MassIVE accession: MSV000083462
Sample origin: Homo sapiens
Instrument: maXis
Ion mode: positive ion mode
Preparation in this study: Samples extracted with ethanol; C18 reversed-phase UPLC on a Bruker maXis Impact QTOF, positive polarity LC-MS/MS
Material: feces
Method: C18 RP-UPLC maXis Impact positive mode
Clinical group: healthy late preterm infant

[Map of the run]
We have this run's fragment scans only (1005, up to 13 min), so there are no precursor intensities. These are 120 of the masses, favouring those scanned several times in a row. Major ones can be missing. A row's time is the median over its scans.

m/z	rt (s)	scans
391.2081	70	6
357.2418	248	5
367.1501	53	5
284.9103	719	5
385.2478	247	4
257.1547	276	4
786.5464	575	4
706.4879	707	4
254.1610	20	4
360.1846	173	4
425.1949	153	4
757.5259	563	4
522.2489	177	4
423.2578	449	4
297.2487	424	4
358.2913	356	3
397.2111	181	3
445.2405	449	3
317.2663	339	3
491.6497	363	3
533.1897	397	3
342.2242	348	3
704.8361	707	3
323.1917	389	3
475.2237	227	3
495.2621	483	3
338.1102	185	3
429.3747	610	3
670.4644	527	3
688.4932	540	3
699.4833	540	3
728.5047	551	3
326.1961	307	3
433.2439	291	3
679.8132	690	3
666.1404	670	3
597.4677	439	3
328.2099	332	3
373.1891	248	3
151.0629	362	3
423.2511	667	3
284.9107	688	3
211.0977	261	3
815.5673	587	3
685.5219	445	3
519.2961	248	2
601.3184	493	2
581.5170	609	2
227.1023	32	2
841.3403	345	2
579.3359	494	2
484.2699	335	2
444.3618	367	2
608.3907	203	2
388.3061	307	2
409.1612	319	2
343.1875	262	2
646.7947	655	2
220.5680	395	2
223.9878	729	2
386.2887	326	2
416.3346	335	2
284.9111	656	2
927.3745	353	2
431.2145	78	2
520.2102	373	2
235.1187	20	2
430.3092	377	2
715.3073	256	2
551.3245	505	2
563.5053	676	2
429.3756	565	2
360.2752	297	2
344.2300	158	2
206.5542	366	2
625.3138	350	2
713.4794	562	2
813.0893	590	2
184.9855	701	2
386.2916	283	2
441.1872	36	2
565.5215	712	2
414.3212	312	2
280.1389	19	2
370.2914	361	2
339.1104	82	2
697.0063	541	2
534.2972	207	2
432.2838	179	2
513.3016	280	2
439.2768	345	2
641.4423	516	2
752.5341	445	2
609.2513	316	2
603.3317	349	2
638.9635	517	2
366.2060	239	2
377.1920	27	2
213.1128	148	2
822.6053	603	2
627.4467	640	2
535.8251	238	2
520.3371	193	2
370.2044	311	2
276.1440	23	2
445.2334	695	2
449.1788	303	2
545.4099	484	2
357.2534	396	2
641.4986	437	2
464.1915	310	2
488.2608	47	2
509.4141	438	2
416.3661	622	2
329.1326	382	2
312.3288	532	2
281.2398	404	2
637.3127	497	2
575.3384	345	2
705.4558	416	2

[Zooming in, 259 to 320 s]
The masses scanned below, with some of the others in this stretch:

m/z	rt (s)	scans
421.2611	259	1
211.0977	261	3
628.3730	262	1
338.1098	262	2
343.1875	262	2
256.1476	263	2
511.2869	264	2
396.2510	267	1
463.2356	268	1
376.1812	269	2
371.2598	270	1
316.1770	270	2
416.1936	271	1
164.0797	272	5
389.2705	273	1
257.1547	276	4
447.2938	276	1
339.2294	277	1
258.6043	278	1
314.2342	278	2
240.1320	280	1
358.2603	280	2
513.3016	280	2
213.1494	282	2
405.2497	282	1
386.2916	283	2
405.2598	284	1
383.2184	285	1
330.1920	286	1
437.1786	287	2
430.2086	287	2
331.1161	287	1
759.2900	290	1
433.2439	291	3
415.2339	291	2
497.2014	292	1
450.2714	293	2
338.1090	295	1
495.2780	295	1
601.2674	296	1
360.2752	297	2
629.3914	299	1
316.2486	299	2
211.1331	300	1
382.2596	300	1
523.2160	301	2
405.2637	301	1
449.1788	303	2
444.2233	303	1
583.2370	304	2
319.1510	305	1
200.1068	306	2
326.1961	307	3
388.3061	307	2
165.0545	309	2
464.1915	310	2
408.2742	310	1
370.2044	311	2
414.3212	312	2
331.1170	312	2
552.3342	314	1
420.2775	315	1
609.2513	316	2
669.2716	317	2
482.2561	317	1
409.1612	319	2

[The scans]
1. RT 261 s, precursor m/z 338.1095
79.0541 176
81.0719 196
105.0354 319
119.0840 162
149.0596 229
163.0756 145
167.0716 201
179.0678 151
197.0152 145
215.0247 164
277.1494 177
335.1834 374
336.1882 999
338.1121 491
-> Best ion formula, uncertain: C18H18NaO5+. The selected precursor is its M+1 isotope peak.

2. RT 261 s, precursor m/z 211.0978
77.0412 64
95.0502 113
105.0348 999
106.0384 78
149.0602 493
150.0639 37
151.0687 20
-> Likely 2-(2-Hydroxyethoxy)ethyl benzoate, O=C(OCCOCCO)c1ccccc1 (C11H14O4, [M+H]+). Estimated probability 0.75. Likely class: Benzene and substituted derivatives.
Fragment ions: 95.0502: C6H7O+ loss of C5H8O3; 105.0348: C7H5O+ benzoyl; 149.0602: C9H9O2+ loss of C2H6O2
Chance of each structure for C11H14O4 [M+H]+: 2-(2-Hydroxyethoxy)ethyl benzoate, O=C(OCCOCCO)c1ccccc1 (75%); not listed (25%)

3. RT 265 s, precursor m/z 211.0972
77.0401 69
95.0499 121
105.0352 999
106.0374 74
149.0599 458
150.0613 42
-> Likely 2-(2-Hydroxyethoxy)ethyl benzoate, O=C(OCCOCCO)c1ccccc1 (C11H14O4, [M+H]+). Estimated probability 0.75. Likely class: Benzene and substituted derivatives.
Fragment ions: 77.0401: C6H5+ phenyl; 95.0499: C6H7O+ loss of C5H8O3; 105.0352: C7H5O+ benzoyl; 149.0599: C9H9O2+ loss of C2H6O2
Chance of each structure for C11H14O4 [M+H]+: 2-(2-Hydroxyethoxy)ethyl benzoate, O=C(OCCOCCO)c1ccccc1 (75%); not listed (25%)

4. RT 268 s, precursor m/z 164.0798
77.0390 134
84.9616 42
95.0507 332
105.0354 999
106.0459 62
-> Best ion formula, uncertain: C10H11O2+. The selected precursor is its M+1 isotope peak. Estimated probability 0.63.

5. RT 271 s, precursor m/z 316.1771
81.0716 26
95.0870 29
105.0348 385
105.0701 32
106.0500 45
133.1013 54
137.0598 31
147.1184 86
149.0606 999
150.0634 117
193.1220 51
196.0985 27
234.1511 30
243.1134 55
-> Likely 2-[2-[2-(2-hydroxyethoxy)ethoxy]ethoxy]ethyl benzoate, O=C(OCCOCCOCCOCCO)c1ccccc1 (C15H22O6, [M+NH4]+). Estimated probability 0.76. Likely class: Benzene and substituted derivatives.
Fragment ions: 105.0348: C7H5O+ benzoyl; 133.1013: C10H13+ loss of C5H13NO6; 147.1184: C11H15+ loss of C4H11NO6; 149.0606: C9H9O2+; 193.1220: C12H17O2+ loss of C3H9NO4
Chance of each structure for C15H22O6 [M+NH4]+: 2-[2-[2-(2-hydroxyethoxy)ethoxy]ethoxy]ethyl benzoate, O=C(OCCOCCOCCOCCO)c1ccccc1 (76%); not listed (24%)

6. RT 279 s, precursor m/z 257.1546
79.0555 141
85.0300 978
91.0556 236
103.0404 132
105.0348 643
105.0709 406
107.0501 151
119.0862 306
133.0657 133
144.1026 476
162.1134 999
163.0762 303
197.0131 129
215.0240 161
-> Best ion formula, uncertain: C17H21O2+. A better scan would help confirm this. Estimated probability 0.85.
Fragment ions: 79.0555: C6H7+ loss of C11H14O2; 85.0300: C4H5O2+ loss of C13H16; 91.0556: C7H7+ loss of C10H14O2; 105.0348: C7H5O+ loss of C10H16O; 105.0709: C8H9+ loss of C9H12O2; 107.0501: C7H7O+ loss of C10H14O; 119.0862: C9H11+ loss of C8H10O2; 133.0657: C9H9O+ loss of C8H12O; 163.0762: C10H11O2+ loss of C7H10

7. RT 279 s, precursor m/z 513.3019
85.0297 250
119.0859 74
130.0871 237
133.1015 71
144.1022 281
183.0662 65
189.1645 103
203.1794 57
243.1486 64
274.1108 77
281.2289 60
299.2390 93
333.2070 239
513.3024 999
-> Best ion formula, uncertain: C26H45N2O6S+. Estimated probability 0.56.
Fragment ions: 85.0297: C4H5O2+; 119.0859: C9H11+; 130.0871: C6H12NO2+; 133.1015: C10H13+; 144.1022: C7H14NO2+; 183.0662: C9H11O4+; 189.1645: C14H21+; 203.1794: C15H23+; 243.1486: C15H19N2O+; 513.3024: precursor
Chance of each structure for C26H44N2O6S [M+H]+: CCCCCCCC=CC=CC=CC(CC(=O)OC(CC(=O)[O-])C[N+](C)(C)C)SCC(N)C(=O)O (in silico) (15%); not listed (85%)

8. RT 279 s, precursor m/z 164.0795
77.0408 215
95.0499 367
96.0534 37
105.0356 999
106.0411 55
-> Ion C10H11O2+, likely [M+H]+ of C10H10O2; structure open. The selected precursor is its M+1 isotope peak. Estimated probability 0.86.

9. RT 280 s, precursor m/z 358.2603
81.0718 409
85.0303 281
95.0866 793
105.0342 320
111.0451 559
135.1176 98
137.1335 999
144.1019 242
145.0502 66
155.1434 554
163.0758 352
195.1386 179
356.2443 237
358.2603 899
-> Ion C19H36NO5+, likely [M+H]+ of C19H35NO5; structure open. Estimated probability 0.76.
Fragment ions: 81.0718: C6H9+; 85.0303: C4H5O2+; 95.0866: C7H11+; 105.0342: C7H5O+; 111.0451: C6H7O2+; 135.1176: C10H15+; 137.1335: C10H17+; 144.1019: C7H14NO2+; 145.0502: C6H9O4+; 155.1434: C10H19O+; 163.0758: C10H11O2+; 195.1386: C12H19O2+ loss of C7H17NO3; 358.2603: precursor

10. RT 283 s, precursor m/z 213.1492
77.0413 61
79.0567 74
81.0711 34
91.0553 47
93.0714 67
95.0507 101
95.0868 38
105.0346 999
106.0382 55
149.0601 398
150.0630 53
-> Composition C12H21O3+; not identified further. A better scan would help confirm this. Estimated probability 0.97.
Fragment ions: 91.0553: C7H7+; 93.0714: C7H9+ loss of C5H12O3; 95.0507: C6H7O+ loss of C6H14O2; 105.0346: C7H5O+

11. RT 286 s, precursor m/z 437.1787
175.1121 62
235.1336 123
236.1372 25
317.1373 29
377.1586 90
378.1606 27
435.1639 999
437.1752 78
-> Ion C20H30NaO9+, likely [M+Na]+ of C20H30O9; structure open.

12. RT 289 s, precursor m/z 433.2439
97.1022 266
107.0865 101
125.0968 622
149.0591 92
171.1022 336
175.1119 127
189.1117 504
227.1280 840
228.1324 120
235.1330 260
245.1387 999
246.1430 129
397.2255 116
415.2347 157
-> Reads as magnesium adduct ion (MgC18H39N3O5S+). Estimated probability 0.54.

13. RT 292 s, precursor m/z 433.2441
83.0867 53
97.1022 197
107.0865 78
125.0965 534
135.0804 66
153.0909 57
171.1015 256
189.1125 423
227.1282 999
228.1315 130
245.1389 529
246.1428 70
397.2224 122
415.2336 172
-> Reads as magnesium adduct ion (MgC18H39N3O5S+). Estimated probability 0.54.

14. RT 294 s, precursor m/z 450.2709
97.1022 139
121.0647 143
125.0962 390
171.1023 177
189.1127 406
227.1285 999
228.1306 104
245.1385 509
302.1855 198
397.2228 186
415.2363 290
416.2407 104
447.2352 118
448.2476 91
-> Best ion formula, uncertain: C21H40NO9+.
Fragment ions: 97.1022: C7H13+; 121.0647: C8H9O+; 125.0962: C8H13O+; 171.1023: C9H15O3+; 189.1127: C9H17O4+; 227.1285: C12H19O4+; 245.1385: C12H21O5+; 397.2228: C21H33O7+ loss of 2 H2O + NH3; 415.2363: C21H35O8+ loss of H2O + NH3

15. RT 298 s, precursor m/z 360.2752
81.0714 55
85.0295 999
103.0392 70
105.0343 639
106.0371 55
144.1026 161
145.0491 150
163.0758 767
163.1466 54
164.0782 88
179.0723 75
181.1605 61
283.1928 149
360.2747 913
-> Ion C19H38NO5+, likely [M+H]+ of C19H37NO5; structure open. Estimated probability 0.89.
Fragment ions: 81.0714: C6H9+; 85.0295: C4H5O2+; 103.0392: C4H7O3+; 105.0343: C7H5O+; 144.1026: C7H14NO2+; 145.0491: C6H9O4+; 163.0758: C10H11O2+; 179.0723: C10H11O3+; 181.1605: C12H21O+ loss of C7H17NO4; 283.1928: C16H27O4+; 360.2747: precursor

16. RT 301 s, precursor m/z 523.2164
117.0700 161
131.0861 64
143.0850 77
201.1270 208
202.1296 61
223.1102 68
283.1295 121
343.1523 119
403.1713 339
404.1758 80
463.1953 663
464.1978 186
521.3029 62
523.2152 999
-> Best ion formula, uncertain: C24H36NaO11+. A better scan would help confirm this. Estimated probability 0.76.
Fragment ions: 117.0700: C9H9+; 131.0861: C10H11+; 283.1295: C16H20NaO3+; 343.1523: C18H24NaO5+ loss of C6H12O6; 403.1713: C20H28NaO7+ loss of C4H8O4; 463.1953: C22H32NaO9+ loss of C2H4O2; 523.2152: precursor

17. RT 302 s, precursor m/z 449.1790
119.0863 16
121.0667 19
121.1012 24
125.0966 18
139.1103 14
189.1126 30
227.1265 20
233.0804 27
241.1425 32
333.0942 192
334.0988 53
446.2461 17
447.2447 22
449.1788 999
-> Best ion formula, uncertain: C21H30NaO9+. A better scan would help confirm this. Estimated probability 0.86.
Fragment ions: 119.0863: C9H11+; 121.0667: C8H9O+; 125.0966: C8H13O+; 139.1103: C7H16NaO+; 189.1126: C9H17O4+; 333.0942: C15H18NaO7+ loss of C6H12O2; 449.1788: precursor

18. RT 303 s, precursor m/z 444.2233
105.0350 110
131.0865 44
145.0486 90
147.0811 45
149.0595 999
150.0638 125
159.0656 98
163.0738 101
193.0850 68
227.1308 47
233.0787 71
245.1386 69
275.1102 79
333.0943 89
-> Ion C21H34NO9+, likely [M+NH4]+ of C21H30O9; structure open. A better scan would help confirm this. Estimated probability 0.72.
Fragment ions: 105.0350: C7H5O+; 131.0865: C10H11+; 145.0486: C6H9O4+; 147.0811: C10H11O+; 149.0595: C9H9O2+; 159.0656: C7H11O4+; 193.0850: C11H13O3+; 245.1386: C12H21O5+ loss of C9H13NO4

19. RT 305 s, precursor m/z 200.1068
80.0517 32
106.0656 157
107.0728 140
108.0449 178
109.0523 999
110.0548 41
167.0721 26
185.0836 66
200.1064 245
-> [M+H]+ of C13H13NO; a weak lead is 3-(4-methylanilino)phenol, Cc1ccc(Nc2cccc(O)c2)cc1 or something close to it. Estimated probability 0.51. Likely class: Benzene and substituted derivatives.
Fragment ions: 106.0656: C7H8N+ loss of C6H6O; 108.0449: C6H6NO+ loss of C7H8; 200.1064: precursor

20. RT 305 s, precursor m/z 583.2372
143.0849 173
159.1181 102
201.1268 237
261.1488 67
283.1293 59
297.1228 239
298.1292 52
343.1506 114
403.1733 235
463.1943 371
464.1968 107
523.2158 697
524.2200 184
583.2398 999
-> Best ion formula, uncertain: C26H40NaO13+. Estimated probability 0.58.
Fragment ions: 159.1181: C12H15+; 283.1293: C16H20NaO3+; 343.1506: C18H24NaO5+; 403.1733: C20H28NaO7+ loss of C6H12O6; 523.2158: C24H36NaO11+ loss of C2H4O2; 583.2398: precursor

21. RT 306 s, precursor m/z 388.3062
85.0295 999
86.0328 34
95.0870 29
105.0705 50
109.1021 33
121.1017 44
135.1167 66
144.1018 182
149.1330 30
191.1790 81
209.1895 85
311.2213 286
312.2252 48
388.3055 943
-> A weak lead: CAR 14:0;O, C21H41NO5, [M+H]+. Estimated probability 0.82.
Fragment ions: 85.0295: C4H5O2+; 105.0705: C8H9+; 121.1017: C9H13+; 135.1167: C10H15+; 144.1018: C7H14NO2+; 191.1790: C14H23+; 209.1895: C14H25O+ loss of C7H17NO4; 311.2213: C18H31O4+; 388.3055: precursor

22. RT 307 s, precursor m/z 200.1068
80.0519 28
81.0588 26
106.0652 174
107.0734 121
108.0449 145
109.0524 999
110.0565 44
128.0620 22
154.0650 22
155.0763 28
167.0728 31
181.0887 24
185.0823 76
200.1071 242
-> [M+H]+ of C13H13NO; a weak lead is 3-(4-methylanilino)phenol, Cc1ccc(Nc2cccc(O)c2)cc1 or something close to it. Estimated probability 0.50. Likely class: Benzene and substituted derivatives.
Fragment ions: 106.0652: C7H8N+ loss of C6H6O; 108.0449: C6H6NO+ loss of C7H8; 200.1071: precursor

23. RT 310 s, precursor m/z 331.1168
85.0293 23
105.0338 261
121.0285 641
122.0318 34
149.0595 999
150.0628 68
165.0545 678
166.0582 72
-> Ion C18H19O6+, likely [M+H]+ of C18H18O6; structure open. A better scan would help confirm this. Estimated probability 0.84.
Fragment ions: 105.0338: C7H5O+; 121.0285: C7H5O2+; 149.0595: C9H9O2+ loss of C9H10O4; 165.0545: C9H9O3+ loss of C9H10O3
Chance of each structure for C18H18O6 [M+H]+: O=C(OCCOCCOC(=O)c1ccc(O)cc1)c1ccccc1 (in silico) (14%); O=C(OCCOCCOC(=O)c1ccccc1O)c1ccccc1 (in silico) (5%); not listed (81%)

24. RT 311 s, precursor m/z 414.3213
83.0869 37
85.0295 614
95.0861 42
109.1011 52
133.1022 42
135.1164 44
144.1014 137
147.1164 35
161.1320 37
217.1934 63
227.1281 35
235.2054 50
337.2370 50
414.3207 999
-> Best ion formula, uncertain: C23H44NO5+. Estimated probability 0.66.
Fragment ions: 83.0869: C6H11+; 85.0295: C4H5O2+; 95.0861: C7H11+; 109.1011: C8H13+; 133.1022: C10H13+; 135.1164: C10H15+; 144.1014: C7H14NO2+; 147.1164: C11H15+; 161.1320: C12H17+; 227.1281: C12H19O4+ loss of C11H25NO; 235.2054: C16H27O+ loss of C7H17NO4; 337.2370: C20H33O4+; 414.3207: precursor

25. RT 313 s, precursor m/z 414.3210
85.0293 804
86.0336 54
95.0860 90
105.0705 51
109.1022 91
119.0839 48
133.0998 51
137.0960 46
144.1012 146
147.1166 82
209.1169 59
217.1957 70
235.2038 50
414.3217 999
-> Ion C23H44NO5+, likely [M+H]+ of C23H43NO5; structure open. A better scan would help confirm this. Estimated probability 0.77.
Fragment ions: 85.0293: C4H5O2+; 95.0860: C7H11+; 105.0705: C8H9+; 109.1022: C8H13+; 137.0960: C9H13O+; 144.1012: C7H14NO2+; 147.1166: C11H15+; 209.1169: C12H17O3+; 217.1957: C16H25+; 414.3217: precursor

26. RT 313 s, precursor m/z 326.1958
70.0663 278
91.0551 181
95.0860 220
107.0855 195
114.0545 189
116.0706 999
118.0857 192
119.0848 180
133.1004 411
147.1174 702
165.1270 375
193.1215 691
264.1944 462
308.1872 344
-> Ion C17H28NO5+, likely [M+H]+ of C17H27NO5; structure open. A better scan would help confirm this. Estimated probability 0.74.
Fragment ions: 70.0663: C4H8N+; 91.0551: C7H7+; 95.0860: C7H11+; 107.0855: C8H11+; 114.0545: C5H8NO2+; 116.0706: C5H10NO2+; 118.0857: C5H12NO2+; 119.0848: C9H11+; 133.1004: C10H13+ loss of C7H15NO5; 147.1174: C11H15+ loss of C6H13NO5; 165.1270: C11H17O+ loss of C6H11NO4; 193.1215: C12H17O2+ loss of C5H11NO3; 308.1872: C17H26NO4+ loss of H2O

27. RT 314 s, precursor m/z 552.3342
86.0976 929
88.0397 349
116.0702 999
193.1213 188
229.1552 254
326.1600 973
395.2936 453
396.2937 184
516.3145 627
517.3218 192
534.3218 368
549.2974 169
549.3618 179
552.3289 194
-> Best ion formula, uncertain: C30H50NO6S+. A better scan would help confirm this. Estimated probability 0.82.
Fragment ions: 86.0976: C5H12N+; 88.0397: C3H6NO2+; 116.0702: C5H10NO2+; 193.1213: C12H17O2+; 326.1600: C16H24NO6+; 395.2936: C27H39O2+; 516.3145: C30H46NO4S+ loss of 2 H2O; 534.3218: C30H48NO5S+ loss of H2O

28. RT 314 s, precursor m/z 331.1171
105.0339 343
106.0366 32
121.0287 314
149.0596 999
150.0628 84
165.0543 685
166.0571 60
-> Ion C18H19O6+, likely [M+H]+ of C18H18O6; structure open. Estimated probability 0.87. Likely class: Benzene and substituted derivatives. A better scan would help confirm this.
Fragment ions: 105.0339: C7H5O+; 121.0287: C7H5O2+; 149.0596: C9H9O2+ loss of C9H10O4; 165.0543: C9H9O3+ loss of C9H10O3
Chance of each structure for C18H18O6 [M+H]+: O=C(OCCOCCOC(=O)c1ccc(O)cc1)c1ccccc1 (in silico) (14%); O=C(OCCOCCOC(=O)c1ccccc1O)c1ccccc1 (in silico) (5%); not listed (81%)

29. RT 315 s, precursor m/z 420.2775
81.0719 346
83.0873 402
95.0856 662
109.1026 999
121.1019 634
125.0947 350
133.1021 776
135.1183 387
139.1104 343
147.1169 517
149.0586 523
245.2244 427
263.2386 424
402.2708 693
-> Best ion formula, uncertain: C24H38NO5+. A better scan would help confirm this. Estimated probability 0.69.
Fragment ions: 81.0719: C6H9+; 83.0873: C6H11+; 95.0856: C7H11+; 109.1026: C8H13+; 121.1019: C9H13+; 133.1021: C10H13+; 135.1183: C10H15+; 147.1169: C11H15+; 149.0586: C9H9O2+; 263.2386: C18H31O+ loss of C6H7NO4

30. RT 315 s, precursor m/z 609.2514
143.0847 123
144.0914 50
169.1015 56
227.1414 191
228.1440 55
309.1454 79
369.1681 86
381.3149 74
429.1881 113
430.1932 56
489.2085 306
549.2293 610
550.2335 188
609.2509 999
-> Ion C28H42NaO13+, likely [M+Na]+ of C28H42O13; structure open. Estimated probability 0.94.
Fragment ions: 309.1454: C18H22NaO3+; 369.1681: C20H26NaO5+; 429.1881: C22H30NaO7+ loss of C6H12O6; 549.2293: C26H38NaO11+ loss of C2H4O2; 609.2509: precursor

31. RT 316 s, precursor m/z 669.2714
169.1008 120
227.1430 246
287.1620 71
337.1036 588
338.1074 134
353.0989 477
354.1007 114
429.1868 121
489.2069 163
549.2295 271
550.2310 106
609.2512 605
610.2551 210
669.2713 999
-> Best ion formula, uncertain: C30H46NaO15+. Estimated probability 0.69.
Fragment ions: 429.1868: C22H30NaO7+; 489.2069: C24H34NaO9+ loss of C6H12O6; 609.2512: C28H42NaO13+ loss of C2H4O2; 669.2713: precursor

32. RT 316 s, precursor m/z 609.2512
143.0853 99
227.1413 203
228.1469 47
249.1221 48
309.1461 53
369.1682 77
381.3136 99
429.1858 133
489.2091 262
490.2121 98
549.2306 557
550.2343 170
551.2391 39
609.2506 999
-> Ion C28H42NaO13+, likely [M+Na]+ of C28H42O13; structure open. A better scan would help confirm this. Estimated probability 0.90.
Fragment ions: 227.1413: C14H20NaO+; 309.1461: C18H22NaO3+; 369.1682: C20H26NaO5+; 429.1858: C22H30NaO7+ loss of C6H12O6; 549.2306: C26H38NaO11+ loss of C2H4O2; 609.2506: precursor

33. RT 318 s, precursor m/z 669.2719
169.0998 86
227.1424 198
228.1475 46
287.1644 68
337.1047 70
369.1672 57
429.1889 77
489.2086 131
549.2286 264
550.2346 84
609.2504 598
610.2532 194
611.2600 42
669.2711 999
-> Best ion formula, uncertain: C30H46NaO15+. A better scan would help confirm this. Estimated probability 0.70.
Fragment ions: 369.1672: C20H26NaO5+; 429.1889: C22H30NaO7+; 489.2086: C24H34NaO9+ loss of C6H12O6; 549.2286: C26H38NaO11+ loss of C4H8O4; 609.2504: C28H42NaO13+ loss of C2H4O2; 669.2711: precursor

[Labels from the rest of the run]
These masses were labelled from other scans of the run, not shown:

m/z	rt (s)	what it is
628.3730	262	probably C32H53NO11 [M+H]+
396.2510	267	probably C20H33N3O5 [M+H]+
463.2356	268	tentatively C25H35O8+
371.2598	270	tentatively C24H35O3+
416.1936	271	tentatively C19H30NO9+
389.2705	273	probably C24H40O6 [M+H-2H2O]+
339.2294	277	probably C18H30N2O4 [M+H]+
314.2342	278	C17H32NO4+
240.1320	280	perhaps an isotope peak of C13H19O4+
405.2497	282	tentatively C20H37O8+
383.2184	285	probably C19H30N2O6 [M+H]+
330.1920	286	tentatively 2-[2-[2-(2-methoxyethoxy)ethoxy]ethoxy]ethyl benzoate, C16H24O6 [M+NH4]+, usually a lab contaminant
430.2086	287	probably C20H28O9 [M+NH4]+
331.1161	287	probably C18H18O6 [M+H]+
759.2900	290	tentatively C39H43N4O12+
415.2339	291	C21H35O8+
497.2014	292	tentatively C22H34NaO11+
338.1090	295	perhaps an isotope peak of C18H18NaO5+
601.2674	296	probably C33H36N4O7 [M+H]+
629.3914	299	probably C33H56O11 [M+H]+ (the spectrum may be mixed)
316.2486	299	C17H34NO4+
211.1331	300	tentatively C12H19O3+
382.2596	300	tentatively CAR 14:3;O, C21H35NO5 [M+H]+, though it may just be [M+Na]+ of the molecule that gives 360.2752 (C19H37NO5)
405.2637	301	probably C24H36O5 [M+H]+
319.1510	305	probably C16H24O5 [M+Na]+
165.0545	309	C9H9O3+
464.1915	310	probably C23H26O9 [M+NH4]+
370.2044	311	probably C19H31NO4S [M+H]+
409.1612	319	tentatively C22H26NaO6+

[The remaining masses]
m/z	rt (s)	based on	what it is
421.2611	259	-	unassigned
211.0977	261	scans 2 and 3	likely 2-(2-Hydroxyethoxy)ethyl benzoate, C11H14O4 [M+H]+, usually a lab contaminant
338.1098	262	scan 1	perhaps an isotope peak of C18H18NaO5+
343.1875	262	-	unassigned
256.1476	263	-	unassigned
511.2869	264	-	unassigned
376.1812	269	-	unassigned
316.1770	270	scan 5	likely 2-[2-[2-(2-hydroxyethoxy)ethoxy]ethoxy]ethyl benzoate, C15H22O6 [M+NH4]+, usually a lab contaminant
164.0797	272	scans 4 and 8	perhaps an isotope peak of C10H11O2+
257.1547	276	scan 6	tentatively C17H21O2+
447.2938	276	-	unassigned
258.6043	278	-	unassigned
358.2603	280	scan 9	probably C19H35NO5 [M+H]+
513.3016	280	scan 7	tentatively C26H45N2O6S+
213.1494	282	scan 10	probably C12H21O3+
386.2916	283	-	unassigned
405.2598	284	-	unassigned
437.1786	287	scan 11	probably C20H30O9 [M+Na]+
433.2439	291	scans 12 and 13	probably a magnesium adduct ion
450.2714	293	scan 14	tentatively C21H40NO9+
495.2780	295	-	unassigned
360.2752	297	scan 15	probably C19H37NO5 [M+H]+
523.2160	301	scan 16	tentatively C24H36NaO11+
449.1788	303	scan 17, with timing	probably [M+Na]+ of the molecule that gives 444.2233 (C21H30O9)
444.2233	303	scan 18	probably C21H30O9 [M+NH4]+
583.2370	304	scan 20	tentatively C26H40NaO13+
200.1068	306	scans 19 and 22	tentatively 3-(4-methylanilino)phenol or an isomer, C13H13NO [M+H]+
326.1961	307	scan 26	probably C17H27NO5 [M+H]+
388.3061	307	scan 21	tentatively CAR 14:0;O, C21H41NO5 [M+H]+
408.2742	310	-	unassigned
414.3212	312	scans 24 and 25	probably C23H43NO5 [M+H]+
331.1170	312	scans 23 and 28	probably C18H18O6 [M+H]+
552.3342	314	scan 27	tentatively C30H50NO6S+
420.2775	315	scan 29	tentatively C24H38NO5+
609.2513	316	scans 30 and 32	probably C28H42O13 [M+Na]+
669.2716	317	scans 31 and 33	tentatively C30H46NaO15+
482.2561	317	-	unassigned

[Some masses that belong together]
- At 303 s, 2 masses probably come from one molecule, C21H30O9: 444.2233 [M+NH4]+ and 449.1788 [M+Na]+.